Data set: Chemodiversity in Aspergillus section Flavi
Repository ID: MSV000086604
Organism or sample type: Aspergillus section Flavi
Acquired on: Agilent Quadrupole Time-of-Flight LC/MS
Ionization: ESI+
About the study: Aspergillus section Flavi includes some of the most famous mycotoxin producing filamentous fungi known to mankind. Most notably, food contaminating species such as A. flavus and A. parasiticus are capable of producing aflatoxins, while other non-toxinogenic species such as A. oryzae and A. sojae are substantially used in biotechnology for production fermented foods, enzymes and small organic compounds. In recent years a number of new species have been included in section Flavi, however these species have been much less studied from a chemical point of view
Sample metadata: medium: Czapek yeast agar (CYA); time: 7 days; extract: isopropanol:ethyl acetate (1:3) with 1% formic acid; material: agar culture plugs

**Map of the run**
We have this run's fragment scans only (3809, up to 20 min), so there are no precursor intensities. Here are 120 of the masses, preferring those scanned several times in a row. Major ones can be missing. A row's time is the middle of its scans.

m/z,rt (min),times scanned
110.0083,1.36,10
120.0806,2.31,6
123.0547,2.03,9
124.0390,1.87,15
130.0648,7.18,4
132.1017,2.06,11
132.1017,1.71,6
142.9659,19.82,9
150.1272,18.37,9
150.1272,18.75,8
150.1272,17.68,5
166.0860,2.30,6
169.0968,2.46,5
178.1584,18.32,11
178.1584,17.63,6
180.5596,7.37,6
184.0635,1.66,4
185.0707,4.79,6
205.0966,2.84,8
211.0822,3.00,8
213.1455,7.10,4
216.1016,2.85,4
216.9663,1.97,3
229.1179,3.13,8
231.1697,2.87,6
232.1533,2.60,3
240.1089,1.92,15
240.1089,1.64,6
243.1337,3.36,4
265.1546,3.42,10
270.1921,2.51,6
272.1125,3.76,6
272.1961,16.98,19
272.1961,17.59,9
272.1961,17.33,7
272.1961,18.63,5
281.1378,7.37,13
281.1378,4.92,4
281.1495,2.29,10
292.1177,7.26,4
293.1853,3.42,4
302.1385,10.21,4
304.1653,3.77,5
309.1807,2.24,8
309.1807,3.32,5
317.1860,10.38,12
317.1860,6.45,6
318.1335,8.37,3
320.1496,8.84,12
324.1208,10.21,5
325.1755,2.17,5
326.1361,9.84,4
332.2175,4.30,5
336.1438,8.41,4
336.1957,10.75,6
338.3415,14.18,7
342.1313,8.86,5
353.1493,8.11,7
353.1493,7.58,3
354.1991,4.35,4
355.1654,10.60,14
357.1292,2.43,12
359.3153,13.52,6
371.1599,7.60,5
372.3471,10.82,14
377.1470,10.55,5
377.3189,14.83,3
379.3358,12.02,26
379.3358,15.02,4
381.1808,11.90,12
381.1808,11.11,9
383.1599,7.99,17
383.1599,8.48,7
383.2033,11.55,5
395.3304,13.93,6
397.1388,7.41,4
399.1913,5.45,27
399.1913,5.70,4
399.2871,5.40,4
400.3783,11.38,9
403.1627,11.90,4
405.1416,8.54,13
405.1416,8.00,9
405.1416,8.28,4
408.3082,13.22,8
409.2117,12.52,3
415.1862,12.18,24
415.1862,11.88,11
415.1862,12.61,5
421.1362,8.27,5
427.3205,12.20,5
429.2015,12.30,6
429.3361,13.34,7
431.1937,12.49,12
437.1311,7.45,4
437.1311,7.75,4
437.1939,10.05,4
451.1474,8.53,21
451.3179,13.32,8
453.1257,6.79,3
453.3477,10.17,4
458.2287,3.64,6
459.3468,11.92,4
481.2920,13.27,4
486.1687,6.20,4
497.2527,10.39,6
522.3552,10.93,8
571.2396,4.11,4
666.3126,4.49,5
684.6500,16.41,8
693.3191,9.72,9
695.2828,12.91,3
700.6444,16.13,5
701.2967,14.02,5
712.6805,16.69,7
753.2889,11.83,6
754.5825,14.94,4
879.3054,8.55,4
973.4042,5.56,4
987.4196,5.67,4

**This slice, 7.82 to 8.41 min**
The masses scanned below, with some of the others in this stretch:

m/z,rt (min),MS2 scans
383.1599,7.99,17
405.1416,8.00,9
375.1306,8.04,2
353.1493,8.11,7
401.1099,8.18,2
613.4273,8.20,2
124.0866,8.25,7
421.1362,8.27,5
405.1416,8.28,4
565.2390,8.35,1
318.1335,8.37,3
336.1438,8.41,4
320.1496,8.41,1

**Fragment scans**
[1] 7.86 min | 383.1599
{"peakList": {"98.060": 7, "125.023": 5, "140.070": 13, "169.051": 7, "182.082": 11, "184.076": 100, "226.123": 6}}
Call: C21H23N2O5+ fits the precursor's mass; [M+H]+ of C21H22N2O5. Structure not assigned.
Peak assignments: 98.060 C5H8NO+; 125.023 C6H5O3+; 140.070 C7H10NO2+; 184.076 C12H10NO+ loss of C9H13NO4; 226.123 C15H16NO+ loss of C6H7NO4

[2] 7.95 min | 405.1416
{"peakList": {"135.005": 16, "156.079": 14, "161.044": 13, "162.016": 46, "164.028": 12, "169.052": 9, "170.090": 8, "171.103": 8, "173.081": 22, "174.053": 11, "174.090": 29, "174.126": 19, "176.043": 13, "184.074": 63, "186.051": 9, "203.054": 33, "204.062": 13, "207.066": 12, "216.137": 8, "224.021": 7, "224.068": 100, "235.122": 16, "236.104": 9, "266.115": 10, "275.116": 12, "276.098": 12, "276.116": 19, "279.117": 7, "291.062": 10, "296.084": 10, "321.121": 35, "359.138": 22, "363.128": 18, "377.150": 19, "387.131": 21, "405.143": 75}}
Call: Elutes with scan 1, and together they fit one molecule, C21H22N2O5, as [M+H]+ there and [M+Na]+ here. Without that clue: Neutral losses: H2O to 387.131, C5H7NO3 to 276.098. Tentative formulas, best first: C21H22N2NaO5+, score 0.83. The first would be C21H22N2O5 as [M+Na]+. Assuming C21H22N2NaO5+: assigned ions: 387.131 C21H20N2NaO4+, 359.138 C20H20N2NaO3+, 291.062 C16H12NaO4+, 276.098 C16H15NNaO2+, 266.115 C15H17NNaO2+, 236.104 C14H15NNaO+, 235.122 C16H15N2+, 224.068 C12H11NNaO2+, 216.137 C14H18NO+, 204.062 C9H11NNaO3+, 186.051 C9H9NNaO2+, 174.126 C12H16N+, 174.090 C11H12NO+, 174.053 C8H9NNaO2+, 173.081 C8H13O4+, 162.016 C6H5NNaO3+, 161.044 C6H9O5+, 135.005 C5H4NaO3+. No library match.

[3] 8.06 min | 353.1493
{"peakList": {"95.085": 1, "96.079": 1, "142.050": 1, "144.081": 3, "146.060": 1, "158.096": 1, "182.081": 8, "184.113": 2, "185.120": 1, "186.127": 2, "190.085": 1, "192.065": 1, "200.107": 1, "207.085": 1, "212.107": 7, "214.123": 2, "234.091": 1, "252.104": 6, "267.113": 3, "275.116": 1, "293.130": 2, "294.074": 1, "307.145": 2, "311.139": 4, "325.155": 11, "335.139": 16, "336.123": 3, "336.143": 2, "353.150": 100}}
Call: Likely formula C20H20N2O4 ([M+H]+, ion C20H21N2O4+).
Peak assignments: 95.085 C7H11+; 142.050 C6H8NO3+; 144.081 C10H10N+; 146.060 C9H8NO+; 158.096 C11H12N+ loss of C9H9NO4; 182.081 C9H12NO3+ loss of C11H9NO; 186.127 C13H16N+ loss of C7H5NO4; 190.085 C11H12NO2+ loss of C9H9NO2; 192.065 C10H10NO3+ loss of C10H11NO; 200.107 C13H14NO+ loss of C7H7NO3; 212.107 C14H14NO+ loss of C6H7NO3; 214.123 C14H16NO+ loss of C6H5NO3; 234.091 C16H12NO+ loss of C4H9NO3; 267.113 C16H15N2O2+ loss of C4H6O2; 275.116 C18H15N2O+ loss of C2H6O3; 294.074 C17H12NO4+ loss of C3H9N; 307.145 C19H19N2O2+ loss of CH2O2; 311.139 C18H19N2O3+ loss of C2H2O; 325.155 C19H21N2O3+ loss of CO; 335.139 C20H19N2O3+ loss of H2O; 336.123 C20H18NO4+ loss of NH3; 353.150 C20H21N2O4+ (precursor)

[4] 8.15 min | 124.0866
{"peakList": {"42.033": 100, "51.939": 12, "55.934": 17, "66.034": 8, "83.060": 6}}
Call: Likely formula C6H9N3 ([M+H]+, ion C6H10N3+).
Structure candidates for C6H9N3 [M+H]+, most likely first: 2,4,6-trimethyl-1,3,5-triazine, Cc1nc(C)nc(C)n1, p=0.18; 2-amino-4,6-dimethylpyrimidine, Cc1cc(C)nc(N)n1, p=0.05; Cyanomethine, Cc1cc(N)nc(C)n1, p=0.04; other, p=0.73
Peak assignments: 42.033 C2H4N+ loss of C4H6N2; 66.034 C4H4N+ loss of C2H6N2; 83.060 C4H7N2+ loss of C2H3N

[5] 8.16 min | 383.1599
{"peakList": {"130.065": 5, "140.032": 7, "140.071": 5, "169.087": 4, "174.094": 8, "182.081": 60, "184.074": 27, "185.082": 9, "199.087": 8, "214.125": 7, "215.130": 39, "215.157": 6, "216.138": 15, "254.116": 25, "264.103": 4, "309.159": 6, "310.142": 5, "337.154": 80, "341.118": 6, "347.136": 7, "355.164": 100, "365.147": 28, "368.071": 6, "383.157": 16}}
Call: Likely formula C21H22N2O5 ([M+H]+, ion C21H23N2O5+).
Peak assignments: 130.065 C9H8N+; 140.071 C7H10NO2+; 182.081 C9H12NO3+; 199.087 C12H11N2O+ loss of C9H12O4; 215.130 C14H17NO+•; 216.138 C14H18NO+ loss of C7H5NO4; 254.116 C16H16NO2+ loss of C5H7NO3; 309.159 C19H21N2O2+ loss of C2H2O3; 310.142 C19H20NO3+ loss of C2H3NO2; 337.154 C20H21N2O3+ loss of CH2O2; 347.136 C21H19N2O3+ loss of 2 H2O; 355.164 C20H23N2O4+ loss of CO; 365.147 C21H21N2O4+ loss of H2O; 383.157 C21H23N2O5+ (precursor)

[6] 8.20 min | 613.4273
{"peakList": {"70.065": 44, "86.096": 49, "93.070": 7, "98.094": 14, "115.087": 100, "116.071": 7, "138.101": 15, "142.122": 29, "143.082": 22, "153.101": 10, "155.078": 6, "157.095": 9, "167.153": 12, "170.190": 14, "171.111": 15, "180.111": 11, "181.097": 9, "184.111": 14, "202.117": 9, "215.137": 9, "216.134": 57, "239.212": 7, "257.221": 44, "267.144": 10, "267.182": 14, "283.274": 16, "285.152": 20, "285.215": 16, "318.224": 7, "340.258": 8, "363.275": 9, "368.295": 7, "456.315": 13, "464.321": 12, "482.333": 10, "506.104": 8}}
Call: Fragments with one fitting formula: 170.190 C11H24N+, 167.153 C10H19N2+, 116.071 C5H10NO2+, 115.087 C5H11N2O+, 93.070 C7H9+, 86.096 C5H12N+, 70.065 C4H8N+. Often a marker: 86.096 (leucine or isoleucine immonium), 70.065 (proline immonium); isomers are possible. No formula scored well. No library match.

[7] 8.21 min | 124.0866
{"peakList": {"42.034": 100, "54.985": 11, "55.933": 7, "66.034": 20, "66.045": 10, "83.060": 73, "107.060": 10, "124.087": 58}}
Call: Ion formula C6H10N3+; adduct and structure open.
Peak assignments: 42.034 C2H4N+ loss of C4H6N2; 66.034 C4H4N+ loss of C2H6N2; 83.060 C4H7N2+ loss of C2H3N; 107.060 C6H7N2+ loss of NH3; 124.087 C6H10N3+ (precursor)

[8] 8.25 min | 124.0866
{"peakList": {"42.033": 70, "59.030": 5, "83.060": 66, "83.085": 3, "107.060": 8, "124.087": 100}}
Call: Ion formula C6H10N3+; adduct and structure open.
Peak assignments: 42.033 C2H4N+ loss of C4H6N2; 83.060 C4H7N2+ loss of C2H3N; 107.060 C6H7N2+ loss of NH3; 124.087 C6H10N3+ (precursor)

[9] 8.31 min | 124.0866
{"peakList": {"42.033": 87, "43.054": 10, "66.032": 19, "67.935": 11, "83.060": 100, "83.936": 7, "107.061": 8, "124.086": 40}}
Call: Ion formula C6H10N3+; adduct and structure open.
Peak assignments: 42.033 C2H4N+ loss of C4H6N2; 43.054 C3H7+ loss of C3H3N3; 83.060 C4H7N2+ loss of C2H3N; 107.061 C6H7N2+ loss of NH3; 124.086 C6H10N3+ (precursor)

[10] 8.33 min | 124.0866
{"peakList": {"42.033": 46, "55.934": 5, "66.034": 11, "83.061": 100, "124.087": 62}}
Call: Ion formula C6H10N3+; adduct and structure open.
Peak assignments: 42.033 C2H4N+ loss of C4H6N2; 66.034 C4H4N+ loss of C2H6N2; 83.061 C4H7N2+ loss of C2H3N; 124.087 C6H10N3+ (precursor)

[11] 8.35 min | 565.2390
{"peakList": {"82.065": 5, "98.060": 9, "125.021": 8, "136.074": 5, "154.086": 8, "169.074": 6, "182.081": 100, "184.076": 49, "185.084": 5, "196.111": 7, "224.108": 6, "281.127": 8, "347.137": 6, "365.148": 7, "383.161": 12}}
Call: Fragments with one fitting formula: 154.086 C8H12NO2+, 98.060 C5H8NO+, 82.065 C5H8N+. No formula scored well. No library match.

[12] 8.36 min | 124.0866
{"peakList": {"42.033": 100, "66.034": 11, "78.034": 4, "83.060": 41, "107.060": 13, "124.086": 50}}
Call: Ion formula C6H10N3+; adduct and structure open.
Peak assignments: 42.033 C2H4N+ loss of C4H6N2; 66.034 C4H4N+ loss of C2H6N2; 78.034 C5H4N+ loss of CH6N2; 83.060 C4H7N2+ loss of C2H3N; 107.060 C6H7N2+ loss of NH3; 124.086 C6H10N3+ (precursor)

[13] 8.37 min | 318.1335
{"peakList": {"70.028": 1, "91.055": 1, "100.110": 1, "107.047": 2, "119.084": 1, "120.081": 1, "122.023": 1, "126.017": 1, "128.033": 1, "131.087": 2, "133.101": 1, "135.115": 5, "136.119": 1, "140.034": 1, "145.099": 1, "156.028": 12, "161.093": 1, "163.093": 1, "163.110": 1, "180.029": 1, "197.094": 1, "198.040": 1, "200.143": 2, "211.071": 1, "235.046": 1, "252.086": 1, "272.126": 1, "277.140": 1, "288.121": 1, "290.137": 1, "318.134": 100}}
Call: Tentative composition C17H20NO5+.
Structure candidates for C17H19NO5 [M+H]+, most likely first: Cc1cc2c(o1)CC(C)(C)CC2NC(=O)c1ccc(C(=O)O)o1, p=0.39; Cc1cc2c(o1)CC(C)(C)CC2NC(=O)c1cc(C(=O)O)co1, p=0.08; other, p=0.53
Peak assignments: 70.028 C3H4NO+; 91.055 C7H7+; 120.081 C8H10N+ loss of C9H10O5; 122.023 C6H4NO2+ loss of C11H16O3; 126.017 C5H4NO3+ loss of C12H16O2; 128.033 C5H6NO3+ loss of C12H14O2; 133.101 C10H13+ loss of C7H7NO5; 140.034 C6H6NO3+ loss of C11H14O2; 156.028 C6H6NO4+ loss of C11H14O; 180.029 C8H6NO4+ loss of C9H14O; 198.040 C8H8NO5+ loss of C9H12; 200.143 C14H18N+ loss of C3H2O5; 252.086 C12H14NO5+ loss of C5H6; 272.126 C16H18NO3+ loss of CH2O2; 288.121 C16H18NO4+ loss of CH2O; 290.137 C16H20NO4+ loss of CO; 318.134 C17H20NO5+ (precursor)

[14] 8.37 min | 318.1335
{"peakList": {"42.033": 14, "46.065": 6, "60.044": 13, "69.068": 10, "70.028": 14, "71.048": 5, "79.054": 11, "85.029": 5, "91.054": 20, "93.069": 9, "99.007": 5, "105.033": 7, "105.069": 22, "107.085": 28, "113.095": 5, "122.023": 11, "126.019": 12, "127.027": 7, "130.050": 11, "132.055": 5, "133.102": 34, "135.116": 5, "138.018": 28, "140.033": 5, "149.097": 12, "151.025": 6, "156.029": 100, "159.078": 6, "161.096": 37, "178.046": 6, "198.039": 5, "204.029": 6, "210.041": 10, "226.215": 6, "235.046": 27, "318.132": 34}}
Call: Ion formula C17H20NO5+; adduct and structure open. Another ion of the same compound would help confirm this.
Peak assignments: 42.033 C2H4N+; 46.065 C2H8N+; 60.044 C2H6NO+; 70.028 C3H4NO+; 71.048 C4H7O+; 79.054 C6H7+; 85.029 C4H5O2+; 91.054 C7H7+; 93.069 C7H9+; 99.007 C4H3O3+; 105.033 C7H5O+; 105.069 C8H9+; 107.085 C8H11+; 122.023 C6H4NO2+ loss of C11H16O3; 126.019 C5H4NO3+ loss of C12H16O2; 130.050 C5H8NO3+ loss of C12H12O2; 135.116 C10H15+ loss of C7H5NO5; 138.018 C6H4NO3+ loss of C11H16O2; 156.029 C6H6NO4+ loss of C11H14O; 161.096 C11H13O+ loss of C6H7NO4; 198.039 C8H8NO5+ loss of C9H12; 204.029 C10H6NO4+ loss of C7H14O; 235.046 C11H9NO5+•; 318.132 C17H20NO5+ (precursor)

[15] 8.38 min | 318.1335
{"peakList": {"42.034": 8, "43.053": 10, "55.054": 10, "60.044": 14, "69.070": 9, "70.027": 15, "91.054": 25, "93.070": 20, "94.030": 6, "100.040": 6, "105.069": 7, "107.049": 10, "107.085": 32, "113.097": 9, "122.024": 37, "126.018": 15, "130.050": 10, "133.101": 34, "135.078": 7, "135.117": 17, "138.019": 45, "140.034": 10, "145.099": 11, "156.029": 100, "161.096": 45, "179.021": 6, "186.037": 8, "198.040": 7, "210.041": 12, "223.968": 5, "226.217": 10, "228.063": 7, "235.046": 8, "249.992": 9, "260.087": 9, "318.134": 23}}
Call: Ion formula C17H20NO5+; adduct and structure open. Another ion of the same compound would help confirm this.
Peak assignments: 42.034 C2H4N+; 55.054 C4H7+; 60.044 C2H6NO+; 69.070 C5H9+; 91.054 C7H7+; 93.070 C7H9+; 107.049 C7H7O+; 107.085 C8H11+; 113.097 C7H13O+; 122.024 C6H4NO2+ loss of C11H16O3; 126.018 C5H4NO3+ loss of C12H16O2; 130.050 C5H8NO3+ loss of C12H12O2; 133.101 C10H13+ loss of C7H7NO5; 135.117 C10H15+ loss of C7H5NO5; 138.019 C6H4NO3+ loss of C11H16O2; 140.034 C6H6NO3+ loss of C11H14O2; 156.029 C6H6NO4+ loss of C11H14O; 161.096 C11H13O+ loss of C6H7NO4; 198.040 C8H8NO5+ loss of C9H12; 318.134 C17H20NO5+ (precursor)

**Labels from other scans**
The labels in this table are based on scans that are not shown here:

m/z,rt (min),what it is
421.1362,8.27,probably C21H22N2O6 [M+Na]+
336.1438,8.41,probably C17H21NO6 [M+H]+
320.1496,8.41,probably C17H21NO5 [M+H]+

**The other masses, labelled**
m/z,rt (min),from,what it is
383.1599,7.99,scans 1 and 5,probably C21H22N2O5 [M+H]+
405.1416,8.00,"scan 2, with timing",probably [M+Na]+ of the molecule that gives 383.1599 (C21H22N2O5)
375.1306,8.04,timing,probably [M+Na]+ of the molecule that gives 353.1493 (C20H20N2O4)
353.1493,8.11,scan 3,probably C20H20N2O4 [M+H]+
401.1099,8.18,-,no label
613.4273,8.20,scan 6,no label
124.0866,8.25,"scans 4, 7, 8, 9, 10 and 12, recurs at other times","probably C6H9N3 [M+H]+ (perhaps background, or a peak's tail)"
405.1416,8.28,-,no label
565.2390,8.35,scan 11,no label
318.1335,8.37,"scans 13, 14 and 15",tentatively C17H20NO5+

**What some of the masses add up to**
- At 7.99 min, 2 masses probably come from one molecule, C21H22N2O5: 383.1599 [M+H]+ and 405.1416 [M+Na]+.
- At 8.11 min, 2 masses probably come from one molecule, C20H20N2O4: 353.1493 [M+H]+ and 375.1306 [M+Na]+.